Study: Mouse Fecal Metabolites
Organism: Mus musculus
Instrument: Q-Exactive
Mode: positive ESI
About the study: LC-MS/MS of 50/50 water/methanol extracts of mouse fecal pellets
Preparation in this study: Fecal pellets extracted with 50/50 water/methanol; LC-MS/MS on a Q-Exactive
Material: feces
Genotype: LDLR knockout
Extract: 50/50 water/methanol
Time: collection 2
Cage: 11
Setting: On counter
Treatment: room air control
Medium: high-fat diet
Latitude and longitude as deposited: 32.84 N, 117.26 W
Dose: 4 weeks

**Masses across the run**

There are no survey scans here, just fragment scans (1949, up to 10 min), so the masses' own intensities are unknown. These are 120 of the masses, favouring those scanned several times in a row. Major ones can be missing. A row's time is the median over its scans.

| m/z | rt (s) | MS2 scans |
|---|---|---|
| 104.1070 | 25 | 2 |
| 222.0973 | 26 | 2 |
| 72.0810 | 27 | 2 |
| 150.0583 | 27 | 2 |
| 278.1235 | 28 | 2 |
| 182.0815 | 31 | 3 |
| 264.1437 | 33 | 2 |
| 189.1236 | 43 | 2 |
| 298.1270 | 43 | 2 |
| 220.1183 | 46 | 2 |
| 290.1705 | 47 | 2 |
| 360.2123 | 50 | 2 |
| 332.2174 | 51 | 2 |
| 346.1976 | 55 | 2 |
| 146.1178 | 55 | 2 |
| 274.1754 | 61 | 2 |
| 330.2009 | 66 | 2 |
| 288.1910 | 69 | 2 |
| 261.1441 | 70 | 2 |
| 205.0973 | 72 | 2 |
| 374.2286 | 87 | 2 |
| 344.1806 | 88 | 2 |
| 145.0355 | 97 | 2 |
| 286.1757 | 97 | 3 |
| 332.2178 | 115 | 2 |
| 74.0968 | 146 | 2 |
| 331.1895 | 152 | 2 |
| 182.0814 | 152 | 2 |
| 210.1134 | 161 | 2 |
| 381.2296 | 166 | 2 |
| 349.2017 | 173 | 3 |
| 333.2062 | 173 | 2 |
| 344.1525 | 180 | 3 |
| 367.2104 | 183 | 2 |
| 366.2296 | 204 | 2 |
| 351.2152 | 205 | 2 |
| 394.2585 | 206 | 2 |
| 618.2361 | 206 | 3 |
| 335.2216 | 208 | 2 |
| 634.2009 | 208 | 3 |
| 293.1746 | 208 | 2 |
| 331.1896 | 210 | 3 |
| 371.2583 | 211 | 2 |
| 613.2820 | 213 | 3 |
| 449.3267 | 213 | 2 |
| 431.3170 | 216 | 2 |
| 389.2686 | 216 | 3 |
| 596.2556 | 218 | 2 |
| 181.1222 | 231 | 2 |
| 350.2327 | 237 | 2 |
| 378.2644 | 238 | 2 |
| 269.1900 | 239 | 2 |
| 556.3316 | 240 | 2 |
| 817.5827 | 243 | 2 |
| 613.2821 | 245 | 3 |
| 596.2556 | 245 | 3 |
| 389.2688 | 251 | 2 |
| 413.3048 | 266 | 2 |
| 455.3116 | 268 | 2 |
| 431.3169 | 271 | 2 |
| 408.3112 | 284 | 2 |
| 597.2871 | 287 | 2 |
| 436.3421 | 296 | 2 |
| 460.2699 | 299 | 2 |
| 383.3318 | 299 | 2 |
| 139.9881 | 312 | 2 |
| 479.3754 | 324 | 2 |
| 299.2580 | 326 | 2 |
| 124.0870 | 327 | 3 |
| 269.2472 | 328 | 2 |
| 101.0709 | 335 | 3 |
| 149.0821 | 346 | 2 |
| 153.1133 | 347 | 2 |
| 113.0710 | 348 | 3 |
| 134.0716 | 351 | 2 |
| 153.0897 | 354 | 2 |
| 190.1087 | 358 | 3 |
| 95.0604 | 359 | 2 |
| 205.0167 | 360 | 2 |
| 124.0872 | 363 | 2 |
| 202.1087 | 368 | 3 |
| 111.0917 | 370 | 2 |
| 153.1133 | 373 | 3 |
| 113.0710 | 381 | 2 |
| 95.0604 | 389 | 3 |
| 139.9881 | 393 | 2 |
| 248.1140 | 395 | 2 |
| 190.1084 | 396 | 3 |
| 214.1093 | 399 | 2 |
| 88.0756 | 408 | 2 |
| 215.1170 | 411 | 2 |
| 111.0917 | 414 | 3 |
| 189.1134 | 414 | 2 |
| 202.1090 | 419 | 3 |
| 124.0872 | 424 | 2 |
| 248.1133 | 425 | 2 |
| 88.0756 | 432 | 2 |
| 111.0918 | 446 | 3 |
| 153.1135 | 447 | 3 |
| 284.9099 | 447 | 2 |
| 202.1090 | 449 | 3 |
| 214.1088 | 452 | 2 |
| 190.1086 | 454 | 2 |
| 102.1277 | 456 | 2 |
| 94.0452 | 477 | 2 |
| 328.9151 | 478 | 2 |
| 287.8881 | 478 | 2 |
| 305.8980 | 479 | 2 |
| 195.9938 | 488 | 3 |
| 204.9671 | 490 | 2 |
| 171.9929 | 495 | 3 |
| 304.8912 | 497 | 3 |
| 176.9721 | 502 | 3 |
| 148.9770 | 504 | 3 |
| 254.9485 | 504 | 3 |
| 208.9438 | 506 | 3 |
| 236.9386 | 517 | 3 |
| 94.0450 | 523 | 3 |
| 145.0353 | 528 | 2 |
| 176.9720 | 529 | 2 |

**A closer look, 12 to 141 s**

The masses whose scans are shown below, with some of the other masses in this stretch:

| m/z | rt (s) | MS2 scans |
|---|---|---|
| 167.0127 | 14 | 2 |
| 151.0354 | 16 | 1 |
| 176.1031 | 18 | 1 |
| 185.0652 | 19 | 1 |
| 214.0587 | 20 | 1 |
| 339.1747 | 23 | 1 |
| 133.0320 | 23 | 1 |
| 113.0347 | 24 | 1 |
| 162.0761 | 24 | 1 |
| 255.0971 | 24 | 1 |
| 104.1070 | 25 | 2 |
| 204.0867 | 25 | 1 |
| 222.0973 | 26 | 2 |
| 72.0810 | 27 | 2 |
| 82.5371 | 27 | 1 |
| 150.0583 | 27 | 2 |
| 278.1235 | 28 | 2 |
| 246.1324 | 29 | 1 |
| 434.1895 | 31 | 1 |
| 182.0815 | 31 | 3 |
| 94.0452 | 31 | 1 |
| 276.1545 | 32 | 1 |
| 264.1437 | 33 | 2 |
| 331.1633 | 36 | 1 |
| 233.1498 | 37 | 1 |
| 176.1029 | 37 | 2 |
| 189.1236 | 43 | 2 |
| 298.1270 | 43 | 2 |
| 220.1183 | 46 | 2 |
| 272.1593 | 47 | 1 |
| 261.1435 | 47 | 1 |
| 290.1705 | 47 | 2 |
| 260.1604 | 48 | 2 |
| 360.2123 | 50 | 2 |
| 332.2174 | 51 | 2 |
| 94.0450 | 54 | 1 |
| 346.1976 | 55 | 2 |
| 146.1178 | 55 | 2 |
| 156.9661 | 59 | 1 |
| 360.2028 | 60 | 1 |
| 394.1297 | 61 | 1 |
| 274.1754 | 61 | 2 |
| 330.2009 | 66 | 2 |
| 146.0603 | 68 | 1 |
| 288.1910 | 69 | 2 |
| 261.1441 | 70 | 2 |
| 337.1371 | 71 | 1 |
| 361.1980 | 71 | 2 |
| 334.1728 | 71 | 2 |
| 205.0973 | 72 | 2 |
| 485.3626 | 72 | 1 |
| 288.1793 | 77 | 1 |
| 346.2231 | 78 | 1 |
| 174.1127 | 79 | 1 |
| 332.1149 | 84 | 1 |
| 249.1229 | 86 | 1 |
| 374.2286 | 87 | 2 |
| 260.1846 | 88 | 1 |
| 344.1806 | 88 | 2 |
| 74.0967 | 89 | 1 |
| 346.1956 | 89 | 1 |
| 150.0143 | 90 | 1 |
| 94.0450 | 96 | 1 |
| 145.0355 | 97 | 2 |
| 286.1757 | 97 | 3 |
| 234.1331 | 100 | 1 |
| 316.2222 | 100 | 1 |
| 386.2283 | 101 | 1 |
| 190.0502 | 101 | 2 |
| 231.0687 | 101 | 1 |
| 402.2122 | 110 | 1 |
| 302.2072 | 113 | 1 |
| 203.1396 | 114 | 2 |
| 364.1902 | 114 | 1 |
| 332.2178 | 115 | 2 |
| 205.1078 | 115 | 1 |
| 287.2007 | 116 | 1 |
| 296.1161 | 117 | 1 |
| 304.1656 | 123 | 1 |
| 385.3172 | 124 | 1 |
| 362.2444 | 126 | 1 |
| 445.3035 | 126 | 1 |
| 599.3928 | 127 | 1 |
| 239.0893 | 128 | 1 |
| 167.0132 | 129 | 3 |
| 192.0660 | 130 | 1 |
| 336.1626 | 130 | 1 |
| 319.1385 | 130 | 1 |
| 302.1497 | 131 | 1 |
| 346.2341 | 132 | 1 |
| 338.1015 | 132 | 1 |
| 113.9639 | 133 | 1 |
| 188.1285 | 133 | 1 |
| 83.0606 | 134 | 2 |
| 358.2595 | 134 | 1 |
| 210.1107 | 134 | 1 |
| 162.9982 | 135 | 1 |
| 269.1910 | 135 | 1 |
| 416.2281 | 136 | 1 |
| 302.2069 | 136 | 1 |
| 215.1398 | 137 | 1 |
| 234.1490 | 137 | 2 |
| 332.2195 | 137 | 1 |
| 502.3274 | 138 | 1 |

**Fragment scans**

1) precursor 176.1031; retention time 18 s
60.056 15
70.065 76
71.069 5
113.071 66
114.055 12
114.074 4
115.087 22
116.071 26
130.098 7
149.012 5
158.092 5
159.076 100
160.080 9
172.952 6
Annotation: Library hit: Citrulline; C6H13N3O3; [M+H]+; NC(CCCNC(N)=O)C(=O)O. Belongs to Organic acids and derivatives > Carboxylic acids and derivatives.
Peak assignments: 70.065 C4H8N+; 113.071 C5H9N2O+; 114.055 C5H8NO2+; 115.087 C5H11N2O+; 116.071 C5H10NO2+ (piece *CCCC(N)C(=O)O); 130.098 C5H12N3O+; 159.076 C6H11N2O3+

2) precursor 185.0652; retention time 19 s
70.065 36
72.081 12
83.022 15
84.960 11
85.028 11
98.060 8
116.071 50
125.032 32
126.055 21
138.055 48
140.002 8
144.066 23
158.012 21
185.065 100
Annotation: Small ions: 116.071 C5H10NO2+.

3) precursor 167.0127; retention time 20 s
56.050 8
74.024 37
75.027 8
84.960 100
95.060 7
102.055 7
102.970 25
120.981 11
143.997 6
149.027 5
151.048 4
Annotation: Reads as calcium adduct ion (CaC5H7N2O2+). This scan alone may not settle the call.

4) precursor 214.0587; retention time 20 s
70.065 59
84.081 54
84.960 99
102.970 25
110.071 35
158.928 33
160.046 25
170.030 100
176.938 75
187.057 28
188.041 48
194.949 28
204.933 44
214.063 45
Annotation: Appears at about the same time as scan 1, and together they fit one molecule, C6H13N3O3, as [M+H]+ there and [M+K]+ here. So this ion is probably C6H13KN3O3+.

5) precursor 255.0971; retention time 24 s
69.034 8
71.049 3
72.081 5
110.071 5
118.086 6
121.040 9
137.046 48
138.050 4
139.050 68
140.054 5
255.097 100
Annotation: Composition C11H15N2O5+; not identified further.
Peak assignments: 69.034 C4H5O+; 71.049 C4H7O+; 72.081 C4H10N+; 118.086 C5H12NO2+; 121.040 C6H5N2O+; 139.050 C6H7N2O2+; 255.097 C11H15N2O5+ (precursor)

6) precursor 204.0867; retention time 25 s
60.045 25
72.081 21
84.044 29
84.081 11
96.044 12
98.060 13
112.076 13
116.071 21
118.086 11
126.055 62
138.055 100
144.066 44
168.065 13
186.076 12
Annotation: Composition C8H14NO5+; not identified further. Likely class: Organooxygen compounds. Possibly formed in the source.
Peak assignments: 60.045 C2H6NO+; 72.081 C4H10N+; 84.044 C4H6NO+; 84.081 C5H10N+; 96.044 C5H6NO+; 98.060 C5H8NO+; 112.076 C6H10NO+; 116.071 C5H10NO2+; 118.086 C5H12NO2+; 126.055 C6H8NO2+; 138.055 C7H8NO2+; 144.066 C6H10NO3+; 168.065 C8H10NO3+; 186.076 C8H12NO4+

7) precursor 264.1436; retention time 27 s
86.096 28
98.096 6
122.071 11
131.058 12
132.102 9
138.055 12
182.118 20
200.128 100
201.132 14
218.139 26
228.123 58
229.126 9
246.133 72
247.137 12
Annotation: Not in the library, but it fragments like a known compound (CC(C)CC(NC(C=O)C(O)C(O)C(O)CO)C(=O)O) offset by -30.0106 = -CH2O. That gives C11H21NO6 ([M+H]+). Treat the relationship as a lead only.
Peak assignments: 86.096 C5H12N+; 98.096 C6H12N+; 132.102 C6H14NO2+; 182.118 C10H16NO2+; 200.128 C10H18NO3+; 218.139 C10H20NO4+; 228.123 C11H18NO4+; 246.133 C11H20NO5+

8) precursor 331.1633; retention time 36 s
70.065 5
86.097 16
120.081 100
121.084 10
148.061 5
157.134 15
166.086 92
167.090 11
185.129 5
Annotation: Ion formula probably C18H23N2O4+. Likely class: Carboxylic acids and derivatives.
Peak assignments: 70.065 C4H8N+; 86.097 C5H12N+; 120.081 C8H10N+; 148.061 C5H10NO4+; 157.134 C8H17N2O+; 166.086 C9H12NO2+; 185.129 C9H17N2O2+

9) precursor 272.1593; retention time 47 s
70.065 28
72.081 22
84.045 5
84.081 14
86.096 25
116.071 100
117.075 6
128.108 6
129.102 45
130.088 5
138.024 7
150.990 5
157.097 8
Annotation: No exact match. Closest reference: Valylproline, CC(C)C(N)C(=O)N1CCCC1C(=O)O ([M+H]+ 215.1390), shifted by +57.0215 (+C2H3NO). That gives C12H21N3O4 ([M+H]+). Treat the relationship as a lead only.
Peak assignments: 70.065 C4H8N+; 72.081 C4H10N+; 84.045 C4H6NO+; 84.081 C5H10N+; 86.096 C5H12N+; 116.071 C5H10NO2+; 129.102 C6H13N2O+

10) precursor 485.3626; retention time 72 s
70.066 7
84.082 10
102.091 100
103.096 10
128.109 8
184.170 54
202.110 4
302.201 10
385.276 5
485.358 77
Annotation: Small ions: 84.082 C5H10N+, 70.066 C4H8N+.

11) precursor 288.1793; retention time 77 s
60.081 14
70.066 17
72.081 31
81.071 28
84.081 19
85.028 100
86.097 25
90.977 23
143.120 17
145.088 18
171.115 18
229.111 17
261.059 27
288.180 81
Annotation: Level 3: CAR 7:1;O | C14H25NO5 | [M+H]+.
Peak assignments: 60.081 C3H10N+; 70.066 C4H8N+; 72.081 C4H10N+; 81.071 C6H9+; 84.081 C5H10N+; 85.028 C4H5O2+; 86.097 C5H12N+; 145.088 C10H11N+•; 288.180 C14H26NO5+ (precursor)

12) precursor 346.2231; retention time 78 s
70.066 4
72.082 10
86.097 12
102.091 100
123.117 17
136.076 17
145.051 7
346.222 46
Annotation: Ion C17H32NO6+, likely [M+H]+ of C17H31NO6; structure open.
Structure candidates for C17H31NO6 [M+H]+, most likely first: CC1(C)CC(OC(=O)CCC(=O)OCCO)CC(C)(C)N1CCO (in silico) (16%); CC1(C)CC(OCCOC(=O)CCC(=O)O)CC(C)(C)N1CCO (in silico) (5%); none of these (79%)
Peak assignments: 70.066 C4H8N+; 72.082 C4H10N+; 86.097 C5H12N+; 102.091 C5H12NO+; 123.117 C9H15+; 136.076 C8H10NO+; 346.222 C17H32NO6+ (precursor)

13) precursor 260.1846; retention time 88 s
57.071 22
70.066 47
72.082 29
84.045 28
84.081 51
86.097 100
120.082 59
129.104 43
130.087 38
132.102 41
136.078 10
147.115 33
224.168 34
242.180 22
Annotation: Small ions: 132.102 C6H14NO2+, 130.087 C6H12NO2+, 84.081 C5H10N+, 72.082 C4H10N+, 70.066 C4H8N+, 57.071 C4H9+.

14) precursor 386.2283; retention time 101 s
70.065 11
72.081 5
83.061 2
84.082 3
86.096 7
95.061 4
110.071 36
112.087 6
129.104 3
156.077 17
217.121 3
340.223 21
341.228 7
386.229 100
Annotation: Ion formula probably C18H32N3O6+.
Peak assignments: 70.065 C4H8N+; 72.081 C4H10N+; 83.061 C4H7N2+; 84.082 C5H10N+; 86.096 C5H12N+; 95.061 C5H7N2+; 110.071 C5H8N3+; 112.087 C5H10N3+; 156.077 C6H10N3O2+; 340.223 C17H30N3O4+; 386.229 C18H32N3O6+ (precursor)

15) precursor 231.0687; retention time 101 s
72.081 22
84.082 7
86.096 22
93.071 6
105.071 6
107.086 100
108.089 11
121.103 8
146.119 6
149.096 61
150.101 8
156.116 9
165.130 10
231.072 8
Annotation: Small ions: 107.086 C8H11+, 105.071 C8H9+, 93.071 C7H9+.

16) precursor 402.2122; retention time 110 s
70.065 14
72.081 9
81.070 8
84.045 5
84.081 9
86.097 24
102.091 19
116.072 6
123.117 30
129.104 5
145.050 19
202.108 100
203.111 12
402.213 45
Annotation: Ion C19H32NO8+, likely [M+H]+ of C19H31NO8; structure open. Likely class: Carboxylic acids and derivatives.
Structure candidates for C19H31NO8 [M+H]+, most likely first: CC1(C)CC(OC(=O)CCC(=O)O)CC(C)(C)N1CCOC(=O)CCC(=O)O (in silico) (22%); none of these (78%)
Peak assignments: 70.065 C4H8N+; 72.081 C4H10N+; 81.070 C6H9+; 84.045 C4H6NO+; 84.081 C5H10N+; 86.097 C5H12N+; 102.091 C5H12NO+; 123.117 C9H15+; 145.050 C6H9O4+; 202.108 C9H16NO4+; 402.213 C19H32NO8+ (precursor)

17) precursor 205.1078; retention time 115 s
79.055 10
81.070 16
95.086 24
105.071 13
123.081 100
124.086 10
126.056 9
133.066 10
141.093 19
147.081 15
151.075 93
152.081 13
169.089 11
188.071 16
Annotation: Ion C9H17O5+, likely [M+H]+ of C9H16O5; structure open.
Structure candidates for C9H16O5 [M+H]+, most likely first: 4-hydroxynonanedioic acid, O=C(O)CCCCC(O)CCC(=O)O (14%); 3-hydroxynonanedioic acid, O=C(O)CCCCCC(O)CC(=O)O (in silico) (3%); none of these (83%)
Peak assignments: 79.055 C6H7+; 81.070 C6H9+; 95.086 C7H11+; 105.071 C8H9+; 123.081 C8H11O+; 151.075 C9H11O2+

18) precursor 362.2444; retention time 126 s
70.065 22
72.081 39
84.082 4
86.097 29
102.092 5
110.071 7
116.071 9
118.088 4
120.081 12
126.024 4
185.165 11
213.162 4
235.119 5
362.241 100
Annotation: Formula candidates: C20H32N3O3+ 0.52; C18H37NO4P+ 0.11. Top candidate: [M+H]+ of C20H31N3O3. Under C20H32N3O3+: fragment formulas: 185.165 C10H21N2O+, 120.081 C8H10N+, 116.071 C5H10NO2+, 110.071 C5H8N3+, 102.092 C5H12NO+, 86.097 C5H12N+, 84.082 C5H10N+, 72.081 C4H10N+, 70.065 C4H8N+.

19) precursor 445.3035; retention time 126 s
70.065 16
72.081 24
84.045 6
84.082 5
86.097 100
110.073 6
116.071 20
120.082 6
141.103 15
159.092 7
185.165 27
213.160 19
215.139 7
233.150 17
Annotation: Ion C21H41N4O6+, likely [M+H]+ of C21H40N4O6; structure open.
Peak assignments: 70.065 C4H8N+; 72.081 C4H10N+; 84.045 C4H6NO+; 84.082 C5H10N+; 86.097 C5H12N+; 116.071 C5H10NO2+; 141.103 C7H13N2O+; 159.092 C10H11N2+; 185.165 C10H21N2O+; 213.160 C11H21N2O2+; 215.139 C10H19N2O3+; 233.150 C10H21N2O4+

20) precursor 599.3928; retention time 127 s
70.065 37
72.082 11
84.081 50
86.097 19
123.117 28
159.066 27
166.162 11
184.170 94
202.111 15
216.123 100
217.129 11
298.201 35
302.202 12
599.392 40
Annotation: Ion formula probably C31H55N2O9+.
Peak assignments: 70.065 C4H8N+; 72.082 C4H10N+; 84.081 C5H10N+; 86.097 C5H12N+; 123.117 C9H15+; 159.066 C7H11O4+; 184.170 C11H22NO+; 202.111 C12H14N2O+•; 216.123 C10H18NO4+; 298.201 C16H28NO4+; 302.202 C23H26+•; 599.392 C31H55N2O9+ (precursor)

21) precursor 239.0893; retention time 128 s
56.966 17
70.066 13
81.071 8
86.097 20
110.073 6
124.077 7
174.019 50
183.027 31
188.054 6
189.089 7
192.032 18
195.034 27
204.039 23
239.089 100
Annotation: Precursor loses C4H8 to 183.027. Small ions: 81.071 C6H9+, 70.066 C4H8N+.

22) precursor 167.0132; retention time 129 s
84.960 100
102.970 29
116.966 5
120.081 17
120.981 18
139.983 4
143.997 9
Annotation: Reads as calcium adduct ion (CaC5H7N2O2+). This scan alone may not settle the call.

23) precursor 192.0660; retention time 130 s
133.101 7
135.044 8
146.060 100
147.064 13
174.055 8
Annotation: [M+H]+ of C10H9NO3; best candidate, uncertain: 5-hydroxyindole-3-acetic acid, O=C(O)Cc1c[nH]c2ccc(O)cc12. Likely class: Indoles and derivatives.
Structure candidates for C10H9NO3 [M+H]+, most likely first: 5-hydroxyindole-3-acetic acid, O=C(O)Cc1c[nH]c2ccc(O)cc12 (56%); (2-oxo-2,3-dihydro-1H-indol-3-yl)acetic acid, O=C(O)CC1C(O)=Nc2ccccc21 (7%); none of these (37%)
Peak assignments: 135.044 C8H7O2+; 146.060 C9H8NO+; 174.055 C10H8NO2+

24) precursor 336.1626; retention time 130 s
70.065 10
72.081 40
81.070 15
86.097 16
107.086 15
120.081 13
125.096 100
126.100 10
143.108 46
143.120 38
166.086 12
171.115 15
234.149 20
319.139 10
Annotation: Small ions: 125.096 C8H13O+, 120.081 C8H10N+, 107.086 C8H11+, 86.097 C5H12N+, 81.070 C6H9+, 72.081 C4H10N+, 70.065 C4H8N+.

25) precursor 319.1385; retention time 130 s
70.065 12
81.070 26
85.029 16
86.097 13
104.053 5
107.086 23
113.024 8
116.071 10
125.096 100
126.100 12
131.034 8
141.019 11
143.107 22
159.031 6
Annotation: Precursor loses C6H8O6 to 143.107. Small ions: 143.107 C8H15O2+, 125.096 C8H13O+, 116.071 C5H10NO2+, 113.024 C5H5O3+, 107.086 C8H11+, 86.097 C5H12N+, 85.029 C4H5O2+, 81.070 C6H9+, 70.065 C4H8N+.

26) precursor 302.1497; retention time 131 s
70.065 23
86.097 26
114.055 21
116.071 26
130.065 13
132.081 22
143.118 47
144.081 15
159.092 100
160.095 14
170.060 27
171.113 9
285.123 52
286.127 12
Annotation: [M+H]+ of C16H19N3O3; probably trp-pro, NC(Cc1c[nH]c2ccccc12)C(=O)N1CCCC1C(=O)O or a near isomer. Likely class: Carboxylic acids and derivatives.
Peak assignments: 70.065 C4H8N+; 86.097 C5H12N+; 114.055 C5H8NO2+; 116.071 C5H10NO2+; 130.065 C9H8N+; 132.081 C9H10N+; 143.118 C7H15N2O+; 144.081 C10H10N+; 159.092 C10H11N2+; 170.060 C11H8NO+; 171.113 C8H15N2O2+; 285.123 C16H17N2O3+

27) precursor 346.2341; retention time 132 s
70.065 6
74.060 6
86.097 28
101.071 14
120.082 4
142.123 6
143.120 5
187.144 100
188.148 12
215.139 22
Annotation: Ion C16H32N3O5+, likely [M+H]+ of C16H31N3O5; structure open. Likely class: Polypeptides.
Structure candidates for C16H31N3O5 [M+H]+, most likely first: Thr-Ile-Ile, CCC(C)C(NC(=O)C(NC(=O)C(N)C(C)O)C(C)CC)C(=O)O (13%); Thr-Ile-Leu, CCC(C)C(NC(=O)C(N)C(C)O)C(=O)NC(CC(C)C)C(=O)O (7%); Thr-Leu-Ile, CCC(C)C(NC(=O)C(CC(C)C)NC(=O)C(N)C(C)O)C(=O)O (5%); none of these (75%)
Peak assignments: 70.065 C4H8N+; 74.060 C3H8NO+; 86.097 C5H12N+; 101.071 C4H9N2O+; 142.123 C8H16NO+; 187.144 C9H19N2O2+; 215.139 C10H19N2O3+

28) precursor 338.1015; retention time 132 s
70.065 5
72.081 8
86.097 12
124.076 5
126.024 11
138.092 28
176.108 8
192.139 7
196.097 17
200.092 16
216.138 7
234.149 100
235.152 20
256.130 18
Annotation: Small ions: 138.092 C8H12NO+, 124.076 C7H10NO+, 86.097 C5H12N+, 72.081 C4H10N+, 70.065 C4H8N+.

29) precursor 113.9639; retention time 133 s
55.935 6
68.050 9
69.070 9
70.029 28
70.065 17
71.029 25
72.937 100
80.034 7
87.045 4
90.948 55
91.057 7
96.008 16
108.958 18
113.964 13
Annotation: Reads as iron adduct ion (FeC2H4NO+).

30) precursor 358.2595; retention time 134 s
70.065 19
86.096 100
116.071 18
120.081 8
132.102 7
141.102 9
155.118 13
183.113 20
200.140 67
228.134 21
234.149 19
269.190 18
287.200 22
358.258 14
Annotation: Formula candidates: C19H36NO5+ 0.41. Small ions: 132.102 C6H14NO2+, 120.081 C8H10N+, 116.071 C5H10NO2+, 86.096 C5H12N+, 70.065 C4H8N+.

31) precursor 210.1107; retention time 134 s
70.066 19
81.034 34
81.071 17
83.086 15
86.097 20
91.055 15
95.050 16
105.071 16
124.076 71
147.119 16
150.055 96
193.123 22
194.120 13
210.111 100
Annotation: Ion C9H17NNaO3+, likely [M+Na]+ of C9H17NO3; structure open. This ion alone may not settle the call.
Peak assignments: 70.066 C4H8N+; 81.034 C5H5O+; 81.071 C6H9+; 83.086 C6H11+; 86.097 C5H12N+; 91.055 C7H7+; 95.050 C6H7O+; 124.076 C7H10NO+; 210.111 C9H17NNaO3+ (precursor)

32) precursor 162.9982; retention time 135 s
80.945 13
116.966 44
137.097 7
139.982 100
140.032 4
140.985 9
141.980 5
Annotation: Likely inorganic or metal-containing ion.

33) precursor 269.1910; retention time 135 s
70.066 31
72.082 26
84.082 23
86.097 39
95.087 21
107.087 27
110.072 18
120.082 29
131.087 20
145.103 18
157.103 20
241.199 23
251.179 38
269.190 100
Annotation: Small ions: 95.087 C7H11+.

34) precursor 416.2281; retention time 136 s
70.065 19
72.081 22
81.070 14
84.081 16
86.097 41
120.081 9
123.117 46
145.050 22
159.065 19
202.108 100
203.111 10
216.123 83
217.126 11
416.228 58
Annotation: Ion formula probably C21H30N5O4+. This scan alone may not settle the call.
Peak assignments: 70.065 C4H8N+; 72.081 C4H10N+; 81.070 C6H9+; 84.081 C5H10N+; 86.097 C5H12N+; 120.081 C8H10N+; 123.117 C9H15+; 145.050 C6H9O4+; 159.065 C7H11O4+; 216.123 C10H18NO4+; 416.228 C21H30N5O4+ (precursor)

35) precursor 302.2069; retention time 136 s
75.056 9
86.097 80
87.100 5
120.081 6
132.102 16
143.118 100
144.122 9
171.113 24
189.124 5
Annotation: Ion C14H28N3O4+, likely [M+H]+ of C14H27N3O4; structure open.
Structure candidates for C14H27N3O4 [M+H]+, most likely first: Gly-Ile-Ile, CCC(C)C(NC(=O)C(NC(=O)CN)C(C)CC)C(=O)O (17%); Gly-Leu-Ile, CCC(C)C(NC(=O)C(CC(C)C)NC(=O)CN)C(=O)O (5%); Gly-Ile-Leu, CCC(C)C(NC(=O)CN)C(=O)NC(CC(C)C)C(=O)O (4%); none of these (74%)
Peak assignments: 75.056 C2H7N2O+; 86.097 C5H12N+; 120.081 C8H10N+; 132.102 C6H14NO2+; 143.118 C7H15N2O+; 171.113 C8H15N2O2+; 189.124 C8H17N2O3+

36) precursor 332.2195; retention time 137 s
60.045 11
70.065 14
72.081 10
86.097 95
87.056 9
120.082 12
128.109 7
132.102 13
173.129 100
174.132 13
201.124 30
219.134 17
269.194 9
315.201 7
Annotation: Ion C15H30N3O5+, likely [M+H]+ of C15H29N3O5; structure open.
Structure candidates for C15H29N3O5 [M+H]+, most likely first: Ile-Ser-Ile, CCC(C)C(N)C(=O)NC(CO)C(=O)NC(C(=O)O)C(C)CC (11%); Leu-Ser-Leu, CC(C)CC(N)C(=O)NC(CO)C(=O)NC(CC(C)C)C(=O)O (6%); Ile-Ser-Leu, CCC(C)C(N)C(=O)NC(CO)C(=O)NC(CC(C)C)C(=O)O (4%); Leu-Ser-Ile, CCC(C)C(NC(=O)C(CO)NC(=O)C(N)CC(C)C)C(=O)O (4%); none of these (75%)
Peak assignments: 60.045 C2H6NO+; 70.065 C4H8N+; 72.081 C4H10N+; 86.097 C5H12N+; 87.056 C3H7N2O+; 132.102 C6H14NO2+; 173.129 C8H17N2O2+; 201.124 C9H17N2O3+; 219.134 C9H19N2O4+

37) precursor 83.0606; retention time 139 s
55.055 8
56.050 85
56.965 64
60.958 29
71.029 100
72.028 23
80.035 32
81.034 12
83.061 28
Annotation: Composition C4H7N2+; not identified further. This scan alone may not settle the call. Some main peaks are unassigned, so the spectrum may be mixed.

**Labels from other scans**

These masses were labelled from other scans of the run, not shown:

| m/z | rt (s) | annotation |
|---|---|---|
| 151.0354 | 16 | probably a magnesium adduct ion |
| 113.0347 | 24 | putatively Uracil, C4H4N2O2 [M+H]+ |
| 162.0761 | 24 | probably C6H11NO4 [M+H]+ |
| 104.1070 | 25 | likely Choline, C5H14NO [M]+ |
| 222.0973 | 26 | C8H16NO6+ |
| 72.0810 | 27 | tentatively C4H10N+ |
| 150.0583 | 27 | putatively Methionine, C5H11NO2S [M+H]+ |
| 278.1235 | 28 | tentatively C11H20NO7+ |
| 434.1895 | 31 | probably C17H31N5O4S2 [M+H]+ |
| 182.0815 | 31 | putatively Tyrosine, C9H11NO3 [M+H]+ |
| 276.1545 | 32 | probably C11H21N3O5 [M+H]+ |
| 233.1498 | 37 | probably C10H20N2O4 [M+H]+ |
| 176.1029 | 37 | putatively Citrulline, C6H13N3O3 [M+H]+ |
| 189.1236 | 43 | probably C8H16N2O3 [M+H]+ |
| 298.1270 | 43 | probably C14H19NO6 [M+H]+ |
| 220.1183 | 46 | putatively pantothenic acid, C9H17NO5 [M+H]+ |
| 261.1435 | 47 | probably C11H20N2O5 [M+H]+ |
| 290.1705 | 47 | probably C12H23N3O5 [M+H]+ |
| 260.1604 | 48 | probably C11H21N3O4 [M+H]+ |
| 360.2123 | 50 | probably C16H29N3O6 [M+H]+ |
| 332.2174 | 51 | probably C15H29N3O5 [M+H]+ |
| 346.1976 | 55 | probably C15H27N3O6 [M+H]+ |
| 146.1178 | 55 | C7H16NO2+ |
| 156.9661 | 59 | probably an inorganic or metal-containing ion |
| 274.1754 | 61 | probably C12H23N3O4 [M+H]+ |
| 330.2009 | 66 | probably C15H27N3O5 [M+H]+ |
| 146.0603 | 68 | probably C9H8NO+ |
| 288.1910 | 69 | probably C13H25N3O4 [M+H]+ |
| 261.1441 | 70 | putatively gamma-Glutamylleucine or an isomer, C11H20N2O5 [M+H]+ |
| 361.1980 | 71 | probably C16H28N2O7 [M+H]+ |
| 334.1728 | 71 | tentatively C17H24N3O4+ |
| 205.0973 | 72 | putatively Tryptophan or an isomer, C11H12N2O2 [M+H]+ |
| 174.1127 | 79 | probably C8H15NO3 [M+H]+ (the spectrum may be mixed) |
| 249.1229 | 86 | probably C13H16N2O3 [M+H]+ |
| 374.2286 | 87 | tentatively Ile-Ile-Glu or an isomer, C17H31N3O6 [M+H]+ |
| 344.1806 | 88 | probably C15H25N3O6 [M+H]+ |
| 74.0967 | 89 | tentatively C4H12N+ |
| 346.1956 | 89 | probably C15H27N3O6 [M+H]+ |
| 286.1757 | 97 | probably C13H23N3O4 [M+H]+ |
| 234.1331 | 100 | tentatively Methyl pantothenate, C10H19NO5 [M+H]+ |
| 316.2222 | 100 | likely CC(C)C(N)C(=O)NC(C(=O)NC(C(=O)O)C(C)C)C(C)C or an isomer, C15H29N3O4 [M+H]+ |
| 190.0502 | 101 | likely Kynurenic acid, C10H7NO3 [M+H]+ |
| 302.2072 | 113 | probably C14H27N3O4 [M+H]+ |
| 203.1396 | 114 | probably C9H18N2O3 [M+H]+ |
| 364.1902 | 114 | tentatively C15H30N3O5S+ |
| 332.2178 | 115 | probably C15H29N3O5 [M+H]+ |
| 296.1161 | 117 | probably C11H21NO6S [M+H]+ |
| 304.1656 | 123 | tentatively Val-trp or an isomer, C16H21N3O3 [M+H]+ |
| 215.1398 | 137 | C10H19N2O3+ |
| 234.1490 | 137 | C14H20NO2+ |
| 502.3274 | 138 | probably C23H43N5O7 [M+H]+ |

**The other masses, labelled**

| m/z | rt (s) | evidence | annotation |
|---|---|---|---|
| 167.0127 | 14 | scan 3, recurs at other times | probably a calcium adduct ion (perhaps background, or a peak's tail) |
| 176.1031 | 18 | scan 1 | putatively Citrulline, C6H13N3O3 [M+H]+ |
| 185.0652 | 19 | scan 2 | not assigned |
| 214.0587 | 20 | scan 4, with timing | probably [M+K]+ of the molecule that gives 176.1031 (putatively Citrulline) |
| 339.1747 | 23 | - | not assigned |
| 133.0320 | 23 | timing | probably [M+H-NH3]+ of the molecule that gives 150.0583 (putatively Methionine) |
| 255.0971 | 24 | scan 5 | C11H15N2O5+ |
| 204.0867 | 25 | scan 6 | C8H14NO5+ |
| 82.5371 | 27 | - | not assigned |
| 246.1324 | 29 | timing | probably [M+H-H2O]+ of the molecule that gives 264.1437 (C11H21NO6) |
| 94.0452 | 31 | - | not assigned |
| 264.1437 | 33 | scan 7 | probably C11H21NO6 [M+H]+ |
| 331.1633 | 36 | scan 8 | tentatively C18H23N2O4+ |
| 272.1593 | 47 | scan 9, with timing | probably [M+H-H2O]+ of the molecule that gives 290.1705 (C12H23N3O5) |
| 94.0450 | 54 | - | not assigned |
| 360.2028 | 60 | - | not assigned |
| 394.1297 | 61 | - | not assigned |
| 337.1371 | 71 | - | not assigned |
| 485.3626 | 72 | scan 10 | not assigned |
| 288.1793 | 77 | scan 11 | CAR 7:1;O, C14H25NO5 [M+H]+ |
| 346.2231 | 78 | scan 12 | probably C17H31NO6 [M+H]+ |
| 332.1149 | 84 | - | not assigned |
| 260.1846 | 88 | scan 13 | not assigned |
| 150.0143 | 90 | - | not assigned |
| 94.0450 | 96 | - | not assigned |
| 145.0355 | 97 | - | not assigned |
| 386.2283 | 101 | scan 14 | tentatively C18H32N3O6+ |
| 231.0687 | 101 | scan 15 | not assigned |
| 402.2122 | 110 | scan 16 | probably C19H31NO8 [M+H]+ |
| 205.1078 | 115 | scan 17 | probably C9H16O5 [M+H]+ |
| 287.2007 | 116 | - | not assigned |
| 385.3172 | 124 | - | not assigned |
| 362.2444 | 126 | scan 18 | not assigned |
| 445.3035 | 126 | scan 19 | probably C21H40N4O6 [M+H]+ |
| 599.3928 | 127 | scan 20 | tentatively C31H55N2O9+ |
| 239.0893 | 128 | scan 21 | not assigned |
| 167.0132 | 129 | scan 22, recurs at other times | probably a calcium adduct ion (perhaps background, or a peak's tail) |
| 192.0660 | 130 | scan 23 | tentatively 5-hydroxyindole-3-acetic acid, C10H9NO3 [M+H]+ |
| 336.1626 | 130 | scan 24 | not assigned |
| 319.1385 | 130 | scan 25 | not assigned |
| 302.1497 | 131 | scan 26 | likely trp-pro or an isomer, C16H19N3O3 [M+H]+ |
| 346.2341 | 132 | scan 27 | probably C16H31N3O5 [M+H]+ |
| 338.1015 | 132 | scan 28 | not assigned |
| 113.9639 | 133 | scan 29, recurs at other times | probably an iron adduct ion (perhaps background, or a peak's tail) |
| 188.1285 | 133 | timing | probably [M+H]+ of the molecule that gives 210.1107 (C9H17NO3) |
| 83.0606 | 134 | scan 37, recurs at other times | probably C4H7N2+ (the spectrum may be mixed) (perhaps background, or a peak's tail) |
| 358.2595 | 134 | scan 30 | not assigned |
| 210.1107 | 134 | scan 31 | probably C9H17NO3 [M+Na]+ |
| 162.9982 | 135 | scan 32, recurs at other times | probably an inorganic or metal-containing ion (perhaps background, or a peak's tail) |
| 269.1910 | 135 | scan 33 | not assigned |
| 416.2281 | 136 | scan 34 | tentatively C21H30N5O4+ |
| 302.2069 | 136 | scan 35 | probably C14H27N3O4 [M+H]+ |
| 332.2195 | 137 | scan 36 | probably C15H29N3O5 [M+H]+ |

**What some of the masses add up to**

- At 18 s, 2 masses probably come from one molecule, putatively Citrulline (C6H13N3O3): 176.1031 [M+H]+ and 214.0587 [M+K]+.
- At 27 s, 2 masses probably come from one molecule, putatively Methionine (C5H11NO2S): 150.0583 [M+H]+ and 133.0320 [M+H-NH3]+.
- At 33 s, 2 masses probably come from one molecule, C11H21NO6: 264.1437 [M+H]+ and 246.1324 [M+H-H2O]+.
- At 47 s, 2 masses probably come from one molecule, C12H23N3O5: 290.1705 [M+H]+ and 272.1593 [M+H-H2O]+.
- At 134 s, 2 masses probably come from one molecule, C9H17NO3: 210.1107 [M+Na]+ and 188.1285 [M+H]+.